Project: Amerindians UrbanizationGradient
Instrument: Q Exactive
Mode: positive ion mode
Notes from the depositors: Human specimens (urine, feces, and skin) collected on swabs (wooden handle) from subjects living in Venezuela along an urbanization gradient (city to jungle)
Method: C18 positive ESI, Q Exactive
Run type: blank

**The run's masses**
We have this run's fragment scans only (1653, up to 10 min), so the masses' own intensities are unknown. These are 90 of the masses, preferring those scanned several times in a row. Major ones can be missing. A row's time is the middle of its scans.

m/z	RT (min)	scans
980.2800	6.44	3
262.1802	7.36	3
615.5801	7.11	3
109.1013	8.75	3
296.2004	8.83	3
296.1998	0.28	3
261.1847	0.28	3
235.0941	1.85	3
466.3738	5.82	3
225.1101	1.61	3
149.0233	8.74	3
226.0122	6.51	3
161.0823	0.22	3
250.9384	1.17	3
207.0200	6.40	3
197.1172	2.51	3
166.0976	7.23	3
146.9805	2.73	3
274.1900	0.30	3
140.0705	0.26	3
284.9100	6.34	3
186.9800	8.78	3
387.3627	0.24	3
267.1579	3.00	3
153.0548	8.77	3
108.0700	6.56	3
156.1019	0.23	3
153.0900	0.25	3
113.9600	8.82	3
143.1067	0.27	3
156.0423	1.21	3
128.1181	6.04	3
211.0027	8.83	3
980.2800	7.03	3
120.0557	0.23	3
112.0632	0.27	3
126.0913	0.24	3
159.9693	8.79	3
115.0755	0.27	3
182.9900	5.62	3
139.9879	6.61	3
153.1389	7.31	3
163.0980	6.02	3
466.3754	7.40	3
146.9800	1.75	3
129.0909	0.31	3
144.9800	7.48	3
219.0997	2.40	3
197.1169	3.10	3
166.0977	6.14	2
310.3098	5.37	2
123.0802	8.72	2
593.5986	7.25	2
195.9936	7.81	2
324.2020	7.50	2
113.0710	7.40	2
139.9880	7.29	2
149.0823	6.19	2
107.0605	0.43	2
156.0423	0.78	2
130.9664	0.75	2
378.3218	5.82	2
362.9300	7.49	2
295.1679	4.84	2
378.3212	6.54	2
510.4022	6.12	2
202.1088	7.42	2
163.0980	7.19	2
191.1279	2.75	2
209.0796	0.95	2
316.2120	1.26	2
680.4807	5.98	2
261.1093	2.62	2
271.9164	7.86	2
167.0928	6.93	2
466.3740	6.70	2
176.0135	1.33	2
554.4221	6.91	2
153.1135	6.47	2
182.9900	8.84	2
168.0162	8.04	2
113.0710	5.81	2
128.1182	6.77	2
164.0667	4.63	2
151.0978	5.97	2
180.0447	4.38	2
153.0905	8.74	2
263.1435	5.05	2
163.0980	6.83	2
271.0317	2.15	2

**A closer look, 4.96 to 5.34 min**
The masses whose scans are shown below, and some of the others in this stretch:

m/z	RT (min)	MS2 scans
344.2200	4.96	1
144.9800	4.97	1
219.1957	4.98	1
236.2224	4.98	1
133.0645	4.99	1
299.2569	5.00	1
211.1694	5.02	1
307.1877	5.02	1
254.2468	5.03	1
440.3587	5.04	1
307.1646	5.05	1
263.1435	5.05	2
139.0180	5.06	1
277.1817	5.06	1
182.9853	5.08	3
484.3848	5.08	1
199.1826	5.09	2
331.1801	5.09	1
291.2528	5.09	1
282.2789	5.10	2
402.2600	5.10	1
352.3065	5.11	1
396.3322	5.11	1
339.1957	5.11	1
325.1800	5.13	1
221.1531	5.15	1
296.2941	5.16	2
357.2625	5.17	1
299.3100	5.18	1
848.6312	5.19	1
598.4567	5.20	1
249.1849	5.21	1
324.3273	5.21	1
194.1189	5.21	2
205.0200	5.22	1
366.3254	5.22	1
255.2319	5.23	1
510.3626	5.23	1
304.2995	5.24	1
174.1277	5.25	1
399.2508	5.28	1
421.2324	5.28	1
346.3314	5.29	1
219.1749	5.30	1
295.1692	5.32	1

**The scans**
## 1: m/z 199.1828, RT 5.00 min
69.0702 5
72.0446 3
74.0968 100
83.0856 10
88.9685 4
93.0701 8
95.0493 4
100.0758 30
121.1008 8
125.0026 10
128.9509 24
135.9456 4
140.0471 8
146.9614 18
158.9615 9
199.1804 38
Fragments with one fitting formula: 74.0968 C4H12N+.

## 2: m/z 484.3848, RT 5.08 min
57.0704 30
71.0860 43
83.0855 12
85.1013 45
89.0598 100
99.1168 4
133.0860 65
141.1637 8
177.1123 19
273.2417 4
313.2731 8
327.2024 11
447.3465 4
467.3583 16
Tentatively CCCCCCCCCCOCCOCCOCCOCCOCCOCCOCCO or a related isomer (C24H50O8, [M+NH4]+). Estimated probability 0.67.
Peaks:
  467.3583 C24H51O8+ (NH3 lost)
  327.2024 C14H31O8+ (C10H23N lost)
  177.1123 C8H17O4+
  141.1637 C10H21+
  133.0860 C6H13O3+
  89.0598 C4H9O2+
  85.1013 C6H13+
  83.0855 C6H11+
  71.0860 C5H11+
  57.0704 C4H9+

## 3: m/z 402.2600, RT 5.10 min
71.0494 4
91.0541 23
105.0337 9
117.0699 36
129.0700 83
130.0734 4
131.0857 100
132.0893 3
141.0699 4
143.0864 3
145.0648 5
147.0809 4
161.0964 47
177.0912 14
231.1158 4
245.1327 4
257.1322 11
Ranked ion formulas (unconfirmed): C19H36N3O6+ 0.36. Fragments with one fitting formula: 131.0857 C10H11+, 129.0700 C10H9+, 117.0699 C9H9+, 91.0541 C7H7+.

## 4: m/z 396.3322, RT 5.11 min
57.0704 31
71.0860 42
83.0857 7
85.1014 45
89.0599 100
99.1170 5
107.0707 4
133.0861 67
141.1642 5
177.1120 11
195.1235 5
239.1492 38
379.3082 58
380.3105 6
Tentatively 2-[2-[2-[2-(2-decoxyethoxy)ethoxy]ethoxy]ethoxy]ethanol, CCCCCCCCCCOCCOCCOCCOCCOCCO or a related isomer (C20H42O6, [M+NH4]+). Estimated probability 0.53.
Peaks:
  239.1492 C10H23O6+ (C10H23N lost)
  195.1235 C8H19O5+
  177.1120 C8H17O4+
  141.1642 C10H21+
  133.0861 C6H13O3+
  99.1170 C7H15+
  89.0599 C4H9O2+
  85.1014 C6H13+
  83.0857 C6H11+
  71.0860 C5H11+
  57.0704 C4H9+

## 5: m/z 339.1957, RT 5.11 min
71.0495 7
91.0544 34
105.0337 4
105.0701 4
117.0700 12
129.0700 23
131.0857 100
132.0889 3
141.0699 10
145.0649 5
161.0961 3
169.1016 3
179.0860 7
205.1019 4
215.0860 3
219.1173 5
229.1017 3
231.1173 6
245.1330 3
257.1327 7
C22H27O3+; most likely C22H26O3 as [M+H]+. No structure assigned. Estimated probability 0.76.
Peaks:
  257.1327 C20H17+
  219.1173 C17H15+ (C5H12O3 lost)
  205.1019 C16H13+ (C6H14O3 lost)
  179.0860 C14H11+ (C8H16O3 lost)
  145.0649 C10H9O+ (C12H18O2 lost)
  141.0699 C11H9+ (C11H18O3 lost)
  131.0857 C10H11+
  129.0700 C10H9+
  117.0700 C9H9+
  105.0701 C8H9+
  91.0544 C7H7+
  71.0495 C4H7O+

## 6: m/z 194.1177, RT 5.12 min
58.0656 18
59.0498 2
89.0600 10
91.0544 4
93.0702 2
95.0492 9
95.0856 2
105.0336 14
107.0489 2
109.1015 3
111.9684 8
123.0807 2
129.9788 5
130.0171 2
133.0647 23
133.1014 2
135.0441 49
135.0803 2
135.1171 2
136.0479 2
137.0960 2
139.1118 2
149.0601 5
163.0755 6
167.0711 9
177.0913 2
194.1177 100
Likely 3,4-Methylenedioxy-N-methylamphetamine (MDMA), CNC(C)Cc1ccc2c(c1)OCO2 (C11H15NO2, [M+H]+). Estimated probability 0.78.
Structure candidates for C11H15NO2 [M+H]+, most likely first:
  3,4-Methylenedioxy-N-methylamphetamine (MDMA), CNC(C)Cc1ccc2c(c1)OCO2: 0.78
  1-(3H-1,2-benzodioxol-6-yl)-N-methylpropan-2-amine, CNC(C)Cc1ccc2c(c1)OOC2: 0.05
  something else: 0.17
Peaks:
  194.1177 C11H16NO2+ (precursor)
  177.0913 C11H13O2+ (NH3 lost)
  163.0755 C10H11O2+ (CH5N lost)
  149.0601 C9H9O2+ (C2H7N lost)
  139.1118 C9H15O+ (C2HNO lost)
  135.0441 C8H7O2+ methylenedioxybenzyl or methoxybenzoyl
  133.0647 C9H9O+ (C2H7NO lost)
  123.0807 C8H11O+ (C3H5NO lost)
  109.1015 C8H13+ (C3H3NO2 lost)
  105.0336 C7H5O+ (C4H11NO lost)
  95.0856 C7H11+ (C4H5NO2 lost)
  95.0492 C6H7O+ (C5H9NO lost)
  91.0544 C7H7+ benzyl/tropylium
  58.0656 C3H8N+ (C8H8O2 lost)

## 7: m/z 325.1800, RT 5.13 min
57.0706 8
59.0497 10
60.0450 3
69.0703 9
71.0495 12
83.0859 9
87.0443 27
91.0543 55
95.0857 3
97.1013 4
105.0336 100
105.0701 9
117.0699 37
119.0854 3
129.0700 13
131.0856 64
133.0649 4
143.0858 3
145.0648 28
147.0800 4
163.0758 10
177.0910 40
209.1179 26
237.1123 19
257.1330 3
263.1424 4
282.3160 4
Composition C21H25O3+; not identified further. Estimated probability 0.99.
Peaks:
  209.1179 C12H17O3+ (C9H8 lost)
  177.0910 C11H13O2+ (C10H12O lost)
  163.0758 C10H11O2+ (C11H14O lost)
  145.0648 C10H9O+ (C11H16O2 lost)
  133.0649 C9H9O+ (C12H16O2 lost)
  131.0856 C10H11+ (C11H14O3 lost)
  129.0700 C10H9+ (C11H16O3 lost)
  117.0699 C9H9+
  105.0701 C8H9+
  105.0336 C7H5O+
  97.1013 C7H13+
  91.0543 C7H7+
  87.0443 C4H7O2+
  83.0859 C6H11+
  71.0495 C4H7O+
  69.0703 C5H9+
  59.0497 C3H7O+
  57.0706 C4H9+

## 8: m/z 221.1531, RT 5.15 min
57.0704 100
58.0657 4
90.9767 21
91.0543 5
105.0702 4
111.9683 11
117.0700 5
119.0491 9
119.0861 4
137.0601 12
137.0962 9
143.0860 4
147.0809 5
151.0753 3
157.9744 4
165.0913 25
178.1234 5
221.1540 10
Likely 2,6-Di-tert-butyl-1,4-benzoquinone, CC(C)(C)C1=CC(=O)C=C(C(C)(C)C)C1=O (C14H20O2, [M+H]+). Estimated probability 0.78.
Structure candidates for C14H20O2 [M+H]+, most likely first:
  2,6-Di-tert-butyl-1,4-benzoquinone, CC(C)(C)C1=CC(=O)C=C(C(C)(C)C)C1=O: 0.78
  CC(C)(C)C1=CC(=O)C(C(C)(C)C)=CC1=O: 0.08
  something else: 0.14
Peaks:
  221.1540 C14H21O2+ (precursor)
  165.0913 C10H13O2+ (C4H8 lost)
  147.0809 C10H11O+ (C4H10O lost)
  137.0962 C9H13O+ (C5H8O lost)
  137.0601 C8H9O2+ (C6H12 lost)
  119.0861 C9H11+ (C5H10O2 lost)
  119.0491 C8H7O+ (C6H14O lost)
  117.0700 C9H9+ (C5H12O2 lost)
  91.0543 C7H7+ (C7H14O2 lost)
  57.0704 C4H9+ (C10H12O2 lost)

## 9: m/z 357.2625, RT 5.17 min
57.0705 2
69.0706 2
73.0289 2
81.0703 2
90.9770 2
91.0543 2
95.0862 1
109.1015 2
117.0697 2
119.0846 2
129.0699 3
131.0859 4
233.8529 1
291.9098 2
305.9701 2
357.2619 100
Ion formula probably C20H37O5+. This scan alone may not settle the call. Estimated probability 0.71.
Peaks:
  357.2619 C20H37O5+ (precursor)
  131.0859 C10H11+
  129.0699 C10H9+
  117.0697 C9H9+
  109.1015 C8H13+
  95.0862 C7H11+
  91.0543 C7H7+
  81.0703 C6H9+
  73.0289 C3H5O2+
  69.0706 C5H9+
  57.0705 C4H9+

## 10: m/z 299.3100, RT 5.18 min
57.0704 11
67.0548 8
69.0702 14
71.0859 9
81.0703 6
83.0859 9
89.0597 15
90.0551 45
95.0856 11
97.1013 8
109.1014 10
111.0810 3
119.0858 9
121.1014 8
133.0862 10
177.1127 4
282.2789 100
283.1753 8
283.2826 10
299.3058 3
Fragments with one fitting formula: 97.1013 C7H13+, 95.0856 C7H11+, 90.0551 C3H8NO2+, 89.0597 C4H9O2+, 83.0859 C6H11+, 81.0703 C6H9+, 71.0859 C5H11+, 69.0702 C5H9+, 67.0548 C5H7+, 57.0704 C4H9+.

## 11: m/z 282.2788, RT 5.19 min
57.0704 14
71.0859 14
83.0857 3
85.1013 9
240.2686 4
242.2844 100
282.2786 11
Ion formula probably C18H36NO+. Estimated probability 0.61.
Structure candidates for C18H37NO2 [M+H-H2O]+, most likely first:
  N-[(2S,3R)-3-hydroxyhexadecan-2-yl]acetamide, CCCCCCCCCCCCCC(O)C(C)NC(C)=O: 0.08
  N-(16-hydroxyhexadecyl)acetamide, CC(=O)NCCCCCCCCCCCCCCCCO: 0.05
  N-(1-hydroxyhexadecan-2-yl)acetamide, CCCCCCCCCCCCCCC(CO)NC(C)=O: 0.03
  something else: 0.84
Peaks:
  282.2786 C18H36NO+ (precursor)
  85.1013 C6H13+ (C12H23NO lost)
  71.0859 C5H11+
  57.0704 C4H9+

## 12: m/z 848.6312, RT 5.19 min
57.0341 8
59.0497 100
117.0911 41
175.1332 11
Likely CC(O)COC(C)COC(C)COC(C)COC(C)COC(C)COC(C)COC(C)COC(C)COC(C)COC(C)COC(C)COC(C)COC(C)CO (C42H86O15, [M+NH4]+). Estimated probability 0.79.
Structure candidates for C42H86O15 [M+NH4]+, most likely first:
  CC(O)COC(C)COC(C)COC(C)COC(C)COC(C)COC(C)COC(C)COC(C)COC(C)COC(C)COC(C)COC(C)COC(C)CO: 0.79
  something else: 0.21
Peaks:
  175.1332 C9H19O3+
  117.0911 C6H13O2+
  59.0497 C3H7O+
  57.0341 C3H5O+

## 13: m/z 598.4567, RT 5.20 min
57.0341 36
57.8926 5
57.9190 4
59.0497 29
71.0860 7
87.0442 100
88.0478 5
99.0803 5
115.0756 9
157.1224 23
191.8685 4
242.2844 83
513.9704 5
Ranked ion formulas (unconfirmed): C36H60N3O4+ 0.09. Fragments with one fitting formula: 115.0756 C6H11O2+, 87.0442 C4H7O2+, 71.0860 C5H11+, 59.0497 C3H7O+, 57.0341 C3H5O+.

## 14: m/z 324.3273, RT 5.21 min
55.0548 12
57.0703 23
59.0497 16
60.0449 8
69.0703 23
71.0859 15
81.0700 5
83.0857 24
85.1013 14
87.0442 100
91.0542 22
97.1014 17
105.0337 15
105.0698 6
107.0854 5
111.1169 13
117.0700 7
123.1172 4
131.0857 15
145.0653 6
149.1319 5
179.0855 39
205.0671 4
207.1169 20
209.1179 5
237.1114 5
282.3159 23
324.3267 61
Losses from the precursor: C2H2O to 282.3159. Fragments with one fitting formula: 117.0700 C9H9+, 111.1169 C8H15+, 105.0698 C8H9+, 97.1014 C7H13+, 91.0542 C7H7+, 87.0442 C4H7O2+, 85.1013 C6H13+, 83.0857 C6H11+, 81.0700 C6H9+, 71.0859 C5H11+, 69.0703 C5H9+, 60.0449 C2H6NO+, 59.0497 C3H7O+, 57.0703 C4H9+, 55.0548 C4H7+.

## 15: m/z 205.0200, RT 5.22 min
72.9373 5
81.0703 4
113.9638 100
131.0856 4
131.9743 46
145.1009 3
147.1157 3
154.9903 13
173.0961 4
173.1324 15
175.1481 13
Probably not a sample metabolite as such: iron adduct ion, FeC4H13N4S+. Estimated probability 0.56.

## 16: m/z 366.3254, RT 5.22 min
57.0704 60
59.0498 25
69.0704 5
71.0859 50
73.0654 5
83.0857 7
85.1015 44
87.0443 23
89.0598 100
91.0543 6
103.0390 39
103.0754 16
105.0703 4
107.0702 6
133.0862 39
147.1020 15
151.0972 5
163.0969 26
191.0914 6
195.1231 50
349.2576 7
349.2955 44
Fragments with one fitting formula: 147.1020 C7H15O3+, 133.0862 C6H13O3+, 107.0702 C4H11O3+, 103.0754 C5H11O2+, 103.0390 C4H7O3+, 91.0543 C7H7+, 89.0598 C4H9O2+, 87.0443 C4H7O2+, 85.1015 C6H13+, 83.0857 C6H11+, 73.0654 C4H9O+, 71.0859 C5H11+, 69.0704 C5H9+, 59.0498 C3H7O+, 57.0704 C4H9+.

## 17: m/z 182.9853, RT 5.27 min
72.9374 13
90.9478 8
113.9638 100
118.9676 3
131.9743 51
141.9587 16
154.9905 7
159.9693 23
Likely inorganic or metal-containing ion. Estimated probability 0.80.

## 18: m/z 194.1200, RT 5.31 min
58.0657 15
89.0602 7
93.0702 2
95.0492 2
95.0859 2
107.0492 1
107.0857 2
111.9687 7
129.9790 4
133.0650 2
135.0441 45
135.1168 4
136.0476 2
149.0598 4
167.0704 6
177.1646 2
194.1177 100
C11H16NO2+; most likely C11H15NO2 as [M+H]+. No structure assigned. Estimated probability 0.81.
Structure candidates for C11H15NO2 [M+H]+, most likely first:
  Butyl 4-aminobenzoate, CCCCOC(=O)c1ccc(N)cc1: 0.26
  pentyl pyridine-4-carboxylate, CCCCCOC(=O)c1ccncc1: 0.04
  something else: 0.70
Peaks:
  194.1177 C11H16NO2+ (precursor)
  149.0598 C9H9O2+ (C2H7N lost)
  135.1168 C10H15+ (CHNO2 lost)
  135.0441 C8H7O2+ (C3H9N lost)
  107.0857 C8H11+ (C3H5NO2 lost)
  95.0859 C7H11+ (C4H5NO2 lost)
  95.0492 C6H7O+ (C5H9NO lost)
  93.0702 C7H9+ (C4H7NO2 lost)
  58.0657 C3H8N+ (C8H8O2 lost)

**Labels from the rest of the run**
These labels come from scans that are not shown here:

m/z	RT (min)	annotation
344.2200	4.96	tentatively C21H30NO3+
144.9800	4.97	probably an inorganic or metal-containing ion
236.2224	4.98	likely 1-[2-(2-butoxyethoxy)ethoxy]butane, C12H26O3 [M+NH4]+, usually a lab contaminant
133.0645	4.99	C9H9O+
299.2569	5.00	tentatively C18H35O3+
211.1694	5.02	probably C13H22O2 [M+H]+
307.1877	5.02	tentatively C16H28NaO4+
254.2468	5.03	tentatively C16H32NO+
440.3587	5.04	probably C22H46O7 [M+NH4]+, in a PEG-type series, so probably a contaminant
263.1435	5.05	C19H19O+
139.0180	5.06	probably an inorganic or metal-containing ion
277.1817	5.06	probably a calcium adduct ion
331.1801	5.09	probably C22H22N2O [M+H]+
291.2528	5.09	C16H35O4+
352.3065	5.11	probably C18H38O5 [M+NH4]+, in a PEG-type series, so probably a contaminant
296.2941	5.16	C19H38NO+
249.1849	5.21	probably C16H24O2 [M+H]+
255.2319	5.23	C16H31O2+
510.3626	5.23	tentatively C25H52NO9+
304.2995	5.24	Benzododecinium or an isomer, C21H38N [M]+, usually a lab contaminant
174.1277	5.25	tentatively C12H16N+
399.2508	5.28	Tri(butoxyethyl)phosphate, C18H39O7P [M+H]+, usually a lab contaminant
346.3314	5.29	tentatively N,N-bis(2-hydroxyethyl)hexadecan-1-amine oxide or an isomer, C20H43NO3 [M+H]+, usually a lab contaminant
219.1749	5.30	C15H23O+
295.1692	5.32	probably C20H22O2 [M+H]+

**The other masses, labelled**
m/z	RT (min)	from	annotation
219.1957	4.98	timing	probably [M+H]+ of the molecule that gives 236.2224 (likely 1-[2-(2-butoxyethoxy)ethoxy]butane), usually a lab contaminant
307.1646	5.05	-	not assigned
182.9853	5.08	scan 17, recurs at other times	probably an inorganic or metal-containing ion (perhaps background, or a peak's tail)
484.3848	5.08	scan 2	tentatively CCCCCCCCCCOCCOCCOCCOCCOCCOCCOCCO or an isomer, C24H50O8 [M+NH4]+, usually a lab contaminant
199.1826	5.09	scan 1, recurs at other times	not assigned (perhaps background, or a peak's tail)
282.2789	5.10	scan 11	tentatively C18H36NO+
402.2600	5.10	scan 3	not assigned
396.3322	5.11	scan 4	tentatively 2-[2-[2-[2-(2-decoxyethoxy)ethoxy]ethoxy]ethoxy]ethanol or an isomer, C20H42O6 [M+NH4]+, usually a lab contaminant
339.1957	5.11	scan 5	probably C22H26O3 [M+H]+
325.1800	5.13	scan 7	C21H25O3+
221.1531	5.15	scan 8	likely 2,6-Di-tert-butyl-1,4-benzoquinone, C14H20O2 [M+H]+, usually a lab contaminant
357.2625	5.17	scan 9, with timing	tentatively C20H37O5+, though it may just be [M+Na]+ of the molecule that gives 352.3065 (C18H38O5)
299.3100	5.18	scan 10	not assigned
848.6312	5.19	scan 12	likely CC(O)COC(C)COC(C)COC(C)COC(C)COC(C)COC(C)COC(C)COC(C)COC(C)COC(C)COC(C)COC(C)COC(C)CO, C42H86O15 [M+NH4]+, usually a lab contaminant
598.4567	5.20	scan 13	not assigned
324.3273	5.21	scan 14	not assigned
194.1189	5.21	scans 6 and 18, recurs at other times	likely 3,4-Methylenedioxy-N-methylamphetamine (MDMA), C11H15NO2 [M+H]+ (perhaps background, or a peak's tail)
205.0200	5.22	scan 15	probably an iron adduct ion
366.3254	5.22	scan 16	not assigned
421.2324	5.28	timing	probably [M+Na]+ of the molecule that gives 399.2508 (Tri(butoxyethyl)phosphate), usually a lab contaminant

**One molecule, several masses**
- At 4.98 min, 2 masses probably come from one molecule, likely 1-[2-(2-butoxyethoxy)ethoxy]butane (C12H26O3), usually a lab contaminant: 236.2224 [M+NH4]+ and 219.1957 [M+H]+.
- At 5.28 min, 2 masses probably come from one molecule, Tri(butoxyethyl)phosphate (C18H39O7P), usually a lab contaminant: 399.2508 [M+H]+ and 421.2324 [M+Na]+.